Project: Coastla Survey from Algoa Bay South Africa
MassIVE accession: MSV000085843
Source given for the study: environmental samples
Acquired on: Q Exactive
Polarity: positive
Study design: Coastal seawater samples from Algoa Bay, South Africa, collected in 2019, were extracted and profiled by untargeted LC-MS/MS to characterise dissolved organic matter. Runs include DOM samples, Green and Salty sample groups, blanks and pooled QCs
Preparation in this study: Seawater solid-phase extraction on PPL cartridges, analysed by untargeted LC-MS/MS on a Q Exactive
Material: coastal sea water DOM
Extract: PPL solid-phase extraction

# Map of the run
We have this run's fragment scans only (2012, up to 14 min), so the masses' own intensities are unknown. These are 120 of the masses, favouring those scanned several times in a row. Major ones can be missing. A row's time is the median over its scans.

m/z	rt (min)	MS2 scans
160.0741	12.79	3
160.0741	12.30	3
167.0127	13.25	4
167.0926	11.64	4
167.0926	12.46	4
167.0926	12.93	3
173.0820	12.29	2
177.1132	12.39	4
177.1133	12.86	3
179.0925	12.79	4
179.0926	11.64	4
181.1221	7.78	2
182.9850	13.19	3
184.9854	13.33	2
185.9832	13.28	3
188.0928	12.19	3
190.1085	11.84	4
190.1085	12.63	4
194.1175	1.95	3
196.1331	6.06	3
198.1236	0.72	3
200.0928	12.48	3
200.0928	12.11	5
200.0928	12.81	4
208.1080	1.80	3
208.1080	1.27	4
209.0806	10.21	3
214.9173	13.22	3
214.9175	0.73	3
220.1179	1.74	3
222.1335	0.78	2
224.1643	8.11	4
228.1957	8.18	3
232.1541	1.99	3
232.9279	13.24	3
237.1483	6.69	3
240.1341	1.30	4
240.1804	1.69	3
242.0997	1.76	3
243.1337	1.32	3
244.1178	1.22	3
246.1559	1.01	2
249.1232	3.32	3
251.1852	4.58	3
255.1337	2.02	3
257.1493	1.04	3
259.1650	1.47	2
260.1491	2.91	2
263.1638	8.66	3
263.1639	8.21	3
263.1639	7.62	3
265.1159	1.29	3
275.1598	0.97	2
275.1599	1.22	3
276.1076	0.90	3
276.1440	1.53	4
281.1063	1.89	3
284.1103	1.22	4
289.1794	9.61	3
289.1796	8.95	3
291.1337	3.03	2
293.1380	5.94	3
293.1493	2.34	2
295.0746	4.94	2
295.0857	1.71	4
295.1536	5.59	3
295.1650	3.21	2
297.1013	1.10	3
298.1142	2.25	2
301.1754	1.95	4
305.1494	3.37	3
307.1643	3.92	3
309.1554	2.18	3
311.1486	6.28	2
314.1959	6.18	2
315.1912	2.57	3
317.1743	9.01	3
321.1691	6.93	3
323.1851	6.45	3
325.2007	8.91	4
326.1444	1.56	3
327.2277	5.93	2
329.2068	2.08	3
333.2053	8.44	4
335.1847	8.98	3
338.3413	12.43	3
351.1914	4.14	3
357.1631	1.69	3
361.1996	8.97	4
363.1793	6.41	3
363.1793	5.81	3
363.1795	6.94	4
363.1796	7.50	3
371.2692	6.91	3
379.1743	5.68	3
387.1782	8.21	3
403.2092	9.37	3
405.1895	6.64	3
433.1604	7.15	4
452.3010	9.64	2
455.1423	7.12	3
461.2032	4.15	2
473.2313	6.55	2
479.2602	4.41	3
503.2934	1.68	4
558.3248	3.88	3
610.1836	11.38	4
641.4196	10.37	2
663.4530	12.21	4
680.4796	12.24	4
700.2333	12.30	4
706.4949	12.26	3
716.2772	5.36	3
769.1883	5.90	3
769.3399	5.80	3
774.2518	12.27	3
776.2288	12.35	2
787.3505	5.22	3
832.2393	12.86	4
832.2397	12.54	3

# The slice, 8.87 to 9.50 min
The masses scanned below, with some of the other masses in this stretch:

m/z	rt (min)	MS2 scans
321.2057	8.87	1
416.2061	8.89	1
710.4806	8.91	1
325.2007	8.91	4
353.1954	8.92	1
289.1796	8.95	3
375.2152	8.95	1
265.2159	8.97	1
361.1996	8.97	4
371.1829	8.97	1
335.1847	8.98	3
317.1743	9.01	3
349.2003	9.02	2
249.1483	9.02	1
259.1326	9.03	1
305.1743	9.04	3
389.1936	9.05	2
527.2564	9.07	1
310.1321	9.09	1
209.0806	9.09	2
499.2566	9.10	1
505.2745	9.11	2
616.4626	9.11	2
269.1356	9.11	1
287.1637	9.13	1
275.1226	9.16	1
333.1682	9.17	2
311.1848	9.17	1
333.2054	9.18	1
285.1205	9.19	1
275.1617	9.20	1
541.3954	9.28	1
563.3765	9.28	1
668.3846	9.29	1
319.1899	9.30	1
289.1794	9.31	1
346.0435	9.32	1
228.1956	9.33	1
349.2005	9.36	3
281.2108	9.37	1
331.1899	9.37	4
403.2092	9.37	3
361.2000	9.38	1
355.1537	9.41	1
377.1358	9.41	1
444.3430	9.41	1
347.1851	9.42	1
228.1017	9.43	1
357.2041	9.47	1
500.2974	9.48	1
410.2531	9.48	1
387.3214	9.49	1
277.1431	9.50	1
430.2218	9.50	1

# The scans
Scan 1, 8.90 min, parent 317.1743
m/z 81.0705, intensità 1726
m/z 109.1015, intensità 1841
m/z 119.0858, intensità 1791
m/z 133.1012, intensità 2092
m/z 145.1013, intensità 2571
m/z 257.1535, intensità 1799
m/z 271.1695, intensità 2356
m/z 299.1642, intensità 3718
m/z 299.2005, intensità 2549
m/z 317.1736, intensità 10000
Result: Peaks explained: 299.1642 C19H23O3+, 271.1695 C18H23O2+, 257.1535 C17H21O2+, 145.1013 C11H13+, 133.1012 C10H13+, 109.1015 C8H13+. Ion formula C19H25O4+; adduct and structure open. Estimated probability 0.99.

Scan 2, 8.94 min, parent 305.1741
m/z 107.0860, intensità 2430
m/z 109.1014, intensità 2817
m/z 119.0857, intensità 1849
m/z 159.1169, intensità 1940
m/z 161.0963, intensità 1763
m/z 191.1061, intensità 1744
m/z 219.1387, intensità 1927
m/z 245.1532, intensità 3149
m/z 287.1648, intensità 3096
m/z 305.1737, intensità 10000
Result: Precursor loses H2O to 287.1648, C2H4O2 to 245.1532, C6H10O4 to 159.1169. Fragments: 287.1648 C18H23O3+, 109.1014 C8H13+. Ion formula C18H25O4+; adduct and structure open. Estimated probability 1.00.

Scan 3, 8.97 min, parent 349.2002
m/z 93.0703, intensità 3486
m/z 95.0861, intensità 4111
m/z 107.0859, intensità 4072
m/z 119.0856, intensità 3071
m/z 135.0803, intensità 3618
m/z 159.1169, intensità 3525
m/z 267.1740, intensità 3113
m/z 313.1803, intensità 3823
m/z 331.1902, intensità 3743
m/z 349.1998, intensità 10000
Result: Assigned product ions: 313.1803 C20H25O3+, 107.0859 C8H11+, 95.0861 C7H11+. Ion formula C20H29O5+; adduct and structure open. Estimated probability 1.00.

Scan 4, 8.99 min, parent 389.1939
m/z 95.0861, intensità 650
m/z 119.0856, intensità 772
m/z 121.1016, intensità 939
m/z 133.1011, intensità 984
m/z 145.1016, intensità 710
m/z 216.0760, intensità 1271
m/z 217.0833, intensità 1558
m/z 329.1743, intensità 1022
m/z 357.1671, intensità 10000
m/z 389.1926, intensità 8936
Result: Precursor loses C2H4O2 to 329.1743. Fragment formulas: 357.1671 C19H26NaO5+, 329.1743 C20H25O4+, 217.0833 C11H14NaO3+, 133.1011 C10H13+, 121.1016 C9H13+, 119.0856 C9H11+. Tentative composition C20H30NaO6+. Estimated probability 0.57.

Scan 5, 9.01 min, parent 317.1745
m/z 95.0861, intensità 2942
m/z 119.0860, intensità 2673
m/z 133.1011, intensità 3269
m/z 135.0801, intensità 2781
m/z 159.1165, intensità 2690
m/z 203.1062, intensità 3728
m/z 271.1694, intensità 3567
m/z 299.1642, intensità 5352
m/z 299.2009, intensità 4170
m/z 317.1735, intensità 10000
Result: Precursor loses H2O to 299.1642, CH2O2 to 271.1694. Small ions: 133.1011 C10H13+, 119.0860 C9H11+, 95.0861 C7H11+.

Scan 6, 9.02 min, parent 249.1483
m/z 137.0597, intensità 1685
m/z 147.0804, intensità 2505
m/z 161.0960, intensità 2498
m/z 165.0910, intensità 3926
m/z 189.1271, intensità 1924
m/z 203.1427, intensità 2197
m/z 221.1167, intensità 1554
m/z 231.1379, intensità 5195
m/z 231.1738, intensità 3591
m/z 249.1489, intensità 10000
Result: Assigned product ions: 231.1379 C15H19O2+, 165.0910 C10H13O2+, 161.0960 C11H13O+, 147.0804 C10H11O+. Ion formula C15H21O3+; adduct and structure open. Estimated probability 1.00.

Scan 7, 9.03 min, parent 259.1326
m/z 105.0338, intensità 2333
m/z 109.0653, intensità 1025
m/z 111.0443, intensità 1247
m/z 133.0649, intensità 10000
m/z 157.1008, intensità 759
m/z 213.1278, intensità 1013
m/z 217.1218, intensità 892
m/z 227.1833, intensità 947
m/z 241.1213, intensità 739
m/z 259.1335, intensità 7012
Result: Assigned ions: 133.0649 C9H9O+, 111.0443 C6H7O2+, 105.0338 C7H5O+. Ion formula C16H19O3+; adduct and structure open. Estimated probability 0.99.

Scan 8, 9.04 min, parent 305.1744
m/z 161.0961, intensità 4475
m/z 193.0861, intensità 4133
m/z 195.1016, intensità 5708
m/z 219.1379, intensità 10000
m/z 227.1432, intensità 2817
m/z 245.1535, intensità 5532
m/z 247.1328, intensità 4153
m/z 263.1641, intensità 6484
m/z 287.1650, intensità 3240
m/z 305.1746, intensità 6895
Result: Assigned ions: 263.1641 C16H23O3+, 219.1379 C14H19O2+. Ion formula C18H25O4+; adduct and structure open. Estimated probability 1.00.

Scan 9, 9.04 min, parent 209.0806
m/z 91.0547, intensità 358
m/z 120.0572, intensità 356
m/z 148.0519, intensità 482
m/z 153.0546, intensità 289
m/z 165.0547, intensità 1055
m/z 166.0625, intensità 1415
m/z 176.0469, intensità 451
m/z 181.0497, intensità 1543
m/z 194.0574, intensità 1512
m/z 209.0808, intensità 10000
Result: Peaks explained: 181.0497 C9H9O4+, 165.0547 C9H9O3+, 153.0546 C8H9O3+, 91.0547 C7H7+. Ion formula C11H13O4+; adduct and structure open. Estimated probability 1.00.

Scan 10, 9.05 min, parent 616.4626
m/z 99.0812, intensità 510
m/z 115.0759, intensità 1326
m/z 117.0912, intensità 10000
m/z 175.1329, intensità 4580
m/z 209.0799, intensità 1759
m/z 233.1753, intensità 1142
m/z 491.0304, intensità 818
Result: Assigned ions: 233.1753 C12H25O4+, 175.1329 C9H19O3+, 117.0912 C6H13O2+, 115.0759 C6H11O2+. PPG (10), CC(O)COC(C)COC(C)COC(C)COC(C)COC(C)COC(C)COC(C)COC(C)COC(C)CO or a close isomer (C30H62O11, [M+NH4]+). Estimated probability 0.92.
Ranked candidates for C30H62O11 [M+NH4]+: PPG (10), CC(O)COC(C)COC(C)COC(C)COC(C)COC(C)COC(C)COC(C)COC(C)COC(C)CO, p=46%; CC(O)COC(C)COC(C)COC(C)COC(C)COCC(C)OCC(C)OCC(C)OCC(C)OCC(C)O, p=10%; none of these, p=44%

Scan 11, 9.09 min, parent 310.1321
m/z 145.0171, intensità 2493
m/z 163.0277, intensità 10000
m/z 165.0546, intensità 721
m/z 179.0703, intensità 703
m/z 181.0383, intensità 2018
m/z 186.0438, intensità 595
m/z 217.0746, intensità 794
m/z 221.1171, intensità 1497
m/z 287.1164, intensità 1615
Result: Likely metal adduct ion. Estimated probability 0.66.

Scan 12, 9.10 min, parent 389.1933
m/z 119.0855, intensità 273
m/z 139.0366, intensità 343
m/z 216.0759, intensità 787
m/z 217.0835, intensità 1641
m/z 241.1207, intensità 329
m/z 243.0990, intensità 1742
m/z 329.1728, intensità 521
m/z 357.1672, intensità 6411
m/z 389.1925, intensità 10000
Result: Precursor loses CH4O to 357.1672. Tentative composition C20H30NaO6+. Estimated probability 0.85.

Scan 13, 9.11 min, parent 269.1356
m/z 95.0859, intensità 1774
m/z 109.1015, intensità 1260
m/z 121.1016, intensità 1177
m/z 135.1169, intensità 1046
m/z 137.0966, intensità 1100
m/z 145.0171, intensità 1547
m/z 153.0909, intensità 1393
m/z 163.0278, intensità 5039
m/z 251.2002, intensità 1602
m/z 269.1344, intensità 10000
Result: Small ions: 109.1015 C8H13+, 95.0859 C7H11+.

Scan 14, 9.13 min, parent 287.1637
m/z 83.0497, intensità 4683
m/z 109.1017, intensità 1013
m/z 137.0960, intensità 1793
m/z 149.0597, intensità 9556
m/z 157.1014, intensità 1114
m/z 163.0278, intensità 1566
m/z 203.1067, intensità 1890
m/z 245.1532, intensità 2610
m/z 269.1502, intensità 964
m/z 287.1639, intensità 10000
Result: Assigned ions: 203.1067 C13H15O2+, 157.1014 C12H13+, 149.0597 C9H9O2+, 137.0960 C9H13O+, 109.1017 C8H13+, 83.0497 C5H7O+. Ion formula C18H23O3+; adduct and structure open. Estimated probability 1.00.

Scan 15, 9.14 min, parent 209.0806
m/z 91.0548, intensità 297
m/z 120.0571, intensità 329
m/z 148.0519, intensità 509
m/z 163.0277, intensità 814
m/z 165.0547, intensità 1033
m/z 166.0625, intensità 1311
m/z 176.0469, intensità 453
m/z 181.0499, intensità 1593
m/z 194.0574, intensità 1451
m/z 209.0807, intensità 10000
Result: Assigned ions: 181.0499 C9H9O4+, 165.0547 C9H9O3+, 91.0548 C7H7+. Ion formula C11H13O4+; adduct and structure open. Estimated probability 1.00.

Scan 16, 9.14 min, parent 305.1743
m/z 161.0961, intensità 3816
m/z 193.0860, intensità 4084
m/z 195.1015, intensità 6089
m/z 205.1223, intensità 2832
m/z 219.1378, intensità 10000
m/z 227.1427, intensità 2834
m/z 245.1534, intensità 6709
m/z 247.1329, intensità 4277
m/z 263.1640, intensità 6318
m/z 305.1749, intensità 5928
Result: Assigned product ions: 263.1640 C16H23O3+, 245.1534 C16H21O2+, 219.1378 C14H19O2+. Ion formula C18H25O4+; adduct and structure open. Estimated probability 1.00.

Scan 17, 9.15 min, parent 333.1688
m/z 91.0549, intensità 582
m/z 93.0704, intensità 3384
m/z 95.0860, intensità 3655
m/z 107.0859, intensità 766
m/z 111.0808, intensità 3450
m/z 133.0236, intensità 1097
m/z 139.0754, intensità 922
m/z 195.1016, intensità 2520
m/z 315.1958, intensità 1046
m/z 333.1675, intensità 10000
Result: Tentative composition C17H26NaO5+. Estimated probability 0.72.

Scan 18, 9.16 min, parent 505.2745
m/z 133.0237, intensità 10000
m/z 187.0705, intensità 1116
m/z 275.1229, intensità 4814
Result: Formula candidates: C25H46O6PS+ 0.09.

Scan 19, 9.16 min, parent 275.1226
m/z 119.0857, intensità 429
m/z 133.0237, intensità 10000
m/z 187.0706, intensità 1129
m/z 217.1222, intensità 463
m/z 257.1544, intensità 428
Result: Formula candidates: C13H24O2PS+ 0.11.

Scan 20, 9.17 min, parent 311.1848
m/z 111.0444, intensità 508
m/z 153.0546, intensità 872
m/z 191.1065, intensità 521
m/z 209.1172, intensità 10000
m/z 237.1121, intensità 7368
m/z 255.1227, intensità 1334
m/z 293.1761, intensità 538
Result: Precursor loses C4H8 to 255.1227. Fragments: 255.1227 C13H19O5+, 237.1121 C13H17O4+, 209.1172 C12H17O3+. Ion C17H27O5+, likely [M+H]+ of C17H26O5; structure open. Estimated probability 0.83.

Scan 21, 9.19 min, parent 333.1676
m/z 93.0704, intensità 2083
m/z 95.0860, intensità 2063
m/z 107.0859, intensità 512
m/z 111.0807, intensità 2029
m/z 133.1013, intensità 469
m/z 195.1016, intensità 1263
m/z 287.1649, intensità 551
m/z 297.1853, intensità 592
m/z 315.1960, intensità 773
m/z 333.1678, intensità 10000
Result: Peaks explained: 195.1016 C11H15O3+, 111.0807 C7H11O+, 95.0860 C7H11+, 93.0704 C7H9+. Tentative composition C17H26NaO5+. Estimated probability 0.72.

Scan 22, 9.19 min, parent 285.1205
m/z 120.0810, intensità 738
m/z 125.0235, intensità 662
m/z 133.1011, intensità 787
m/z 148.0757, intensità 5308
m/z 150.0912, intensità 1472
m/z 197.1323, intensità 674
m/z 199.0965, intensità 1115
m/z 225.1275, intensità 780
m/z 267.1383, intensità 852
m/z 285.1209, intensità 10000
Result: Fragments: 150.0912 C9H12NO+, 148.0757 C9H10NO+, 133.1011 C10H13+. Tentative composition C14H18N2NaO3+. Estimated probability 0.58.
Ranked candidates for C14H18N2O3 [M+Na]+: methyl 2-(1-nitrosopiperidin-2-yl)-2-phenylacetate, COC(=O)C(c1ccccc1)C1CCCCN1N=O, p=14%; none of these, p=86%

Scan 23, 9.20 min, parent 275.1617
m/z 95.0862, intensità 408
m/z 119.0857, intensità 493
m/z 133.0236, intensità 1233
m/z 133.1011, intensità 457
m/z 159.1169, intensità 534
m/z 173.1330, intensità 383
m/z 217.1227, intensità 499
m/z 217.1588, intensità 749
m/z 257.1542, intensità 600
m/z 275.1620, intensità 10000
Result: Small ions: 133.1011 C10H13+, 119.0857 C9H11+, 95.0862 C7H11+.

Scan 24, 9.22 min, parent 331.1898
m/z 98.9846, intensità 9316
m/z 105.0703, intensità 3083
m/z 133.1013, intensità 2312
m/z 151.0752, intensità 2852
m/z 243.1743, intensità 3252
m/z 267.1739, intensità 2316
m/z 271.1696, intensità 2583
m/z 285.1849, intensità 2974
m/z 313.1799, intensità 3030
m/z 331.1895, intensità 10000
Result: Precursor loses H2O to 313.1799, CH2O2 to 285.1849, C2H4O2 to 271.1696, CH2O2 + H2O to 267.1739. Fragments: 313.1799 C20H25O3+, 285.1849 C19H25O2+, 271.1696 C18H23O2+, 243.1743 C17H23O+, 151.0752 C9H11O2+, 105.0703 C8H9+. Ion formula C20H27O4+; adduct and structure open. Estimated probability 1.00.

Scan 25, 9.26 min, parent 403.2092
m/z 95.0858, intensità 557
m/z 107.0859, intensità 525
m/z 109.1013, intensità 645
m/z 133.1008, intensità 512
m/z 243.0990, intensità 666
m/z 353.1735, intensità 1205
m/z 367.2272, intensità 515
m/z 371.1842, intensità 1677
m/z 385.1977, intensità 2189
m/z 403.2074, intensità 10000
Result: Precursor loses CH4O to 371.1842. Small ions: 109.1013 C8H13+, 107.0859 C8H11+, 95.0858 C7H11+.

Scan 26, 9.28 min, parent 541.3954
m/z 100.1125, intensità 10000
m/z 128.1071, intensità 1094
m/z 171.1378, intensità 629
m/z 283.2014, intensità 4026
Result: Small ions: 128.1071 C7H14NO+, 100.1125 C6H14N+. Formula candidates: C28H53N4O6+ 0.36.

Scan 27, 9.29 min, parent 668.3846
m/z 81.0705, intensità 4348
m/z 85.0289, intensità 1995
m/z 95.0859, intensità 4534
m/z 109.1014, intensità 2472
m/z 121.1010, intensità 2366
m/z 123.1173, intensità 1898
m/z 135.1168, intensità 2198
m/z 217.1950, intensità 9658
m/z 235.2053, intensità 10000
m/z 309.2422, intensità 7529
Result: Assigned ions: 309.2422 C19H33O3+, 235.2053 C16H27O+, 217.1950 C16H25+, 95.0859 C7H11+. Tentative composition C31H58NO14+.

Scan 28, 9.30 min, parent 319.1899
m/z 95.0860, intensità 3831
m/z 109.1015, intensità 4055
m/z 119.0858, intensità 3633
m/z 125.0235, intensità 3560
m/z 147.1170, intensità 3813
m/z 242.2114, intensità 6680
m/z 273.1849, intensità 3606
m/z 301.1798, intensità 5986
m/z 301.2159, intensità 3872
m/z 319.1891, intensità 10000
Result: Precursor loses H2O to 301.1798, CH2O2 to 273.1849. Small ions: 147.1170 C11H15+, 125.0235 C6H5O3+, 119.0858 C9H11+, 109.1015 C8H13+, 95.0860 C7H11+.

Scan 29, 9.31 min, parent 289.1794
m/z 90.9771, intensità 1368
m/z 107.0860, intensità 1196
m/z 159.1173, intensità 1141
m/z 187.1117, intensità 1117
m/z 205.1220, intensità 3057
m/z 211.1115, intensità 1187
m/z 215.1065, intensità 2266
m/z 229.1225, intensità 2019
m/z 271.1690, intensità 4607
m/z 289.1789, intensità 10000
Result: Fragments: 271.1690 C18H23O2+, 215.1065 C14H15O2+, 205.1220 C13H17O2+. Ion formula C18H25O3+; adduct and structure open. Estimated probability 0.99.

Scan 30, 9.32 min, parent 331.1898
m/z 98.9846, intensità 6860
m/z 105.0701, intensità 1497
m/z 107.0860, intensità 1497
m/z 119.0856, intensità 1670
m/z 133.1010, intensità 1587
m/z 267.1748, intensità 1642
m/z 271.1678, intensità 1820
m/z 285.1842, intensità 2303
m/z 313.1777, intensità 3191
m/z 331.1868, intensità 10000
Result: Precursor loses CH2O2 to 285.1842, CH2O2 + H2O to 267.1748. Small ions: 133.1010 C10H13+, 119.0856 C9H11+, 107.0860 C8H11+, 105.0701 C8H9+.

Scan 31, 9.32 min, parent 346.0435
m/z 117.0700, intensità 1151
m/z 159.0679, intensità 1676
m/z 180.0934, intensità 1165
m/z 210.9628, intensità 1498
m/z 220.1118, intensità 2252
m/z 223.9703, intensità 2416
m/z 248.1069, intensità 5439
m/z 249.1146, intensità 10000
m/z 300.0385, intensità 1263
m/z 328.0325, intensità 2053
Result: Fragment formulas: 248.1069 C17H14NO+, 223.9703 C9H7BrNO+, 220.1118 C16H14N+. Ion C17H17BrNO2+, likely [M+H]+ of C17H16BrNO2; structure open. Estimated probability 0.88.

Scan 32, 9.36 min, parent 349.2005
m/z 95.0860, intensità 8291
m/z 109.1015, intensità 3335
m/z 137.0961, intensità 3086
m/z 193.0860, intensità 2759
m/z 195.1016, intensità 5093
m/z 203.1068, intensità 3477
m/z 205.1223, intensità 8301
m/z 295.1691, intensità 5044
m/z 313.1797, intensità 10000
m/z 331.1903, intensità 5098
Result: Fragment formulas: 331.1903 C20H27O4+, 313.1797 C20H25O3+, 205.1223 C13H17O2+, 95.0860 C7H11+. Ion formula C20H29O5+; adduct and structure open. Estimated probability 1.00.

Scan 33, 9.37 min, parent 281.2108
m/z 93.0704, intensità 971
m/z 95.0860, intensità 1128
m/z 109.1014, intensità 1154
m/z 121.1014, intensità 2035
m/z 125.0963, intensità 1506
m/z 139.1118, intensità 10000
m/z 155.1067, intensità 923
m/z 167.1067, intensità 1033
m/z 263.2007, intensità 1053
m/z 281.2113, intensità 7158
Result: Fragment formulas: 139.1118 C9H15O+, 125.0963 C8H13O+, 121.1014 C9H13+. Ion formula C17H29O3+; adduct and structure open. Estimated probability 0.98.

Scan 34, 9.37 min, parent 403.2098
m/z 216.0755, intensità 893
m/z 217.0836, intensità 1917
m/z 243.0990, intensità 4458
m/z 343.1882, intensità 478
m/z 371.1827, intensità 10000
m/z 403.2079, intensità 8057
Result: Ion C21H32NaO6+, likely [M+Na]+ of C21H32O6; structure open. This scan alone may not settle the call. Estimated probability 0.82.

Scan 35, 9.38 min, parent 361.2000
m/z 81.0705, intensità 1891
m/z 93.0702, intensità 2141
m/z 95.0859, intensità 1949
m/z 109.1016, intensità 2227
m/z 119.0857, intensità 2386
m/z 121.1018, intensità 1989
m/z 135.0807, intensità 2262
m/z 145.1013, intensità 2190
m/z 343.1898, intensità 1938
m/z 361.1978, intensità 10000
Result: Fragment formulas: 145.1013 C11H13+, 135.0807 C9H11O+, 119.0857 C9H11+, 109.1016 C8H13+. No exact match. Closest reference: FA 18:4+1O, CCC=CCC1C(=O)C=CC1CCCCCCCC(=O)O ([M+H-H2O]+ 275.2006), shifted by +86.0004 (+C3H2O3). 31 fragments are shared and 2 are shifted. Ion formula C21H29O5+. The formula is firmer than the structure.

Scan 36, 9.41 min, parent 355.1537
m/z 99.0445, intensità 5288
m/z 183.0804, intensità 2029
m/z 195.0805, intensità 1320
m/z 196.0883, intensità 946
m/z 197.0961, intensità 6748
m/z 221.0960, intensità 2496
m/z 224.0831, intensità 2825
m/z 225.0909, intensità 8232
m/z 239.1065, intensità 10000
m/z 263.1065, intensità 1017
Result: Fragment formulas: 239.1065 C16H15O2+, 225.0909 C15H13O2+, 197.0961 C14H13O+, 99.0445 C5H7O2+. Ion formula C21H23O5+; adduct and structure open. Estimated probability 0.99.

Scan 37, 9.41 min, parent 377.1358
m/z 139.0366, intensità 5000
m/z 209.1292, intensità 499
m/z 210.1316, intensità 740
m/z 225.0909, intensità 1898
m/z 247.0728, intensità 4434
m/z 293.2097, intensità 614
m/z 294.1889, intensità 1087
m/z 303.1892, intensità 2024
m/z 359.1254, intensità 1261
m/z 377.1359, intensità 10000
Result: Precursor loses H2O to 359.1254. Fragments: 247.0728 C15H12NaO2+, 139.0366 C5H8NaO3+. Tentative composition C21H22NaO5+. Estimated probability 0.60.

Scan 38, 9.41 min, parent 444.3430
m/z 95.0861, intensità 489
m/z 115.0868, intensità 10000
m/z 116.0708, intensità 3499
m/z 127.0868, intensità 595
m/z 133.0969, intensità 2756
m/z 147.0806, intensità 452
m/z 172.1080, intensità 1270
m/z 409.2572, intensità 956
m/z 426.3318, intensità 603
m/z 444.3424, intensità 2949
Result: Assigned product ions: 172.1080 C7H14N3O2+, 133.0969 C5H13N2O2+, 127.0868 C6H11N2O+, 116.0708 C5H10NO2+, 115.0868 C5H11N2O+, 95.0861 C7H11+. Ion C23H46N3O5+, likely [M+H]+ of C23H45N3O5; structure open. Estimated probability 0.91.
Ranked candidates for C23H45N3O5 [M+H]+: CCCCCCCCCCCCCC(O)CC(=O)NCC(=O)NC(CCCN)C(=O)O (in silico), p=21%; none of these, p=79%

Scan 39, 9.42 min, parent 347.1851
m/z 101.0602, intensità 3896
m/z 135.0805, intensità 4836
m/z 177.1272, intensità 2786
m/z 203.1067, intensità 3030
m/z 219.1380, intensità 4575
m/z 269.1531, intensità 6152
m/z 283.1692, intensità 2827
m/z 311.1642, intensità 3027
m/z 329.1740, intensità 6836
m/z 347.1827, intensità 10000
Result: Precursor loses 2 H2O to 311.1642, CH2O2 + H2O to 283.1692. Small ions: 135.0805 C9H11O+, 101.0602 C5H9O2+.

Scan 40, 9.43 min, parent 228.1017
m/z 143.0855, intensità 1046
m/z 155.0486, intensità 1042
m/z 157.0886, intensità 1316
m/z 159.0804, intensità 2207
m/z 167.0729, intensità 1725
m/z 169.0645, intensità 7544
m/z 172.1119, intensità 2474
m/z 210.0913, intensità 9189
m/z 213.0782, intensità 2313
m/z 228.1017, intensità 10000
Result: Peaks explained: 210.0913 C14H12NO+, 172.1119 C12H14N+, 169.0645 C12H9O+, 159.0804 C11H11O+, 155.0486 C11H7O+, 143.0855 C11H11+. Ion C14H14NO2+, likely [M+H]+ of C14H13NO2; structure open. Estimated probability 0.91.

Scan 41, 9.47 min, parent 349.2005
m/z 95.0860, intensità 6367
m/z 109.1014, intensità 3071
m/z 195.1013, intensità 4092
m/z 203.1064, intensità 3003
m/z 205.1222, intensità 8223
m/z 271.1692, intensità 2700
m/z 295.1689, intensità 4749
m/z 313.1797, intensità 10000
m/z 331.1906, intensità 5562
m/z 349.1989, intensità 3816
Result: Peaks explained: 313.1797 C20H25O3+, 205.1222 C13H17O2+, 95.0860 C7H11+. Ion formula C20H29O5+; adduct and structure open. Estimated probability 1.00.

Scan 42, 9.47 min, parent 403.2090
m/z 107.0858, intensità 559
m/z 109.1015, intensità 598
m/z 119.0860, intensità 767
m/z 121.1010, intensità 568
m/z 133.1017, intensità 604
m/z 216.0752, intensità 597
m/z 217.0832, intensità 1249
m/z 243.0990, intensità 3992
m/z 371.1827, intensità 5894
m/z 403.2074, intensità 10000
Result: Small ions: 133.1017 C10H13+, 121.1010 C9H13+, 119.0860 C9H11+, 109.1015 C8H13+, 107.0858 C8H11+. Formula candidates: C21H30F3O4+ 0.19.

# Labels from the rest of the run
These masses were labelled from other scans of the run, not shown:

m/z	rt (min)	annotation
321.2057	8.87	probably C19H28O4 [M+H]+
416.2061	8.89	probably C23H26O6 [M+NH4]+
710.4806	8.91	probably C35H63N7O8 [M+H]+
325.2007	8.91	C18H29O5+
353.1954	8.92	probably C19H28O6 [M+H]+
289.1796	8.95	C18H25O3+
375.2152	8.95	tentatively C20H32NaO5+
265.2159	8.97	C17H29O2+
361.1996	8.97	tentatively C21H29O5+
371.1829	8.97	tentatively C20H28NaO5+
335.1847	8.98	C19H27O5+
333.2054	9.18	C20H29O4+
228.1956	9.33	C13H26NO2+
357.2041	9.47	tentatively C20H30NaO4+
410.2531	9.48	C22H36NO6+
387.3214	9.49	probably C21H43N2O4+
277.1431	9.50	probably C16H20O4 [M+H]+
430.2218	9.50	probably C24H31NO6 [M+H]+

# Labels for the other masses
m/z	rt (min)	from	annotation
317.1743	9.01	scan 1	C19H25O4+
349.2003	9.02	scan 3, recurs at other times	C20H29O5+ (perhaps background, or a peak's tail)
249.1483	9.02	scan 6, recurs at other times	C15H21O3+ (perhaps background, or a peak's tail)
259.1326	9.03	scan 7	C16H19O3+
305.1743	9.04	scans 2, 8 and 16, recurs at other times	C18H25O4+ (perhaps background, or a peak's tail)
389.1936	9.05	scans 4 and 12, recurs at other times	tentatively C20H30NaO6+ (perhaps background, or a peak's tail)
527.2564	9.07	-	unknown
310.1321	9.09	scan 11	probably a metal adduct ion
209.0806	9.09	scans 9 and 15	C11H13O4+
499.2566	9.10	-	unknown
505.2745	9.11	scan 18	unknown
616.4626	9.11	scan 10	PPG (10) or an isomer, C30H62O11 [M+NH4]+, usually a lab contaminant
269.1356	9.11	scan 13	unknown
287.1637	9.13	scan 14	C18H23O3+
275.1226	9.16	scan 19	unknown
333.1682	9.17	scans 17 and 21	tentatively C17H26NaO5+
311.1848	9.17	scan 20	probably C17H26O5 [M+H]+
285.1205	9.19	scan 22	tentatively C14H18N2NaO3+
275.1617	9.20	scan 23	unknown
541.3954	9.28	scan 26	unknown
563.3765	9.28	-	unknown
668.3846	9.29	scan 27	tentatively C31H58NO14+
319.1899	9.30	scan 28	unknown
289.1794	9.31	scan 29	C18H25O3+
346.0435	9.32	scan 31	probably C17H16BrNO2 [M+H]+
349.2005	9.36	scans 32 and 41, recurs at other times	C20H29O5+ (perhaps background, or a peak's tail)
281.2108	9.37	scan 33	C17H29O3+
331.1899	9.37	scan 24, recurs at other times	C20H27O4+ (perhaps background, or a peak's tail)
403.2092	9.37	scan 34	probably C21H32O6 [M+Na]+
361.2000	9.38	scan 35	C21H29O5+
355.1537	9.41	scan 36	C21H23O5+
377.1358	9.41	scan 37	tentatively C21H22NaO5+
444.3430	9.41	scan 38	probably C23H45N3O5 [M+H]+
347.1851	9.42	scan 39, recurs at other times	unknown (perhaps background, or a peak's tail)
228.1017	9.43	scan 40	probably C14H13NO2 [M+H]+
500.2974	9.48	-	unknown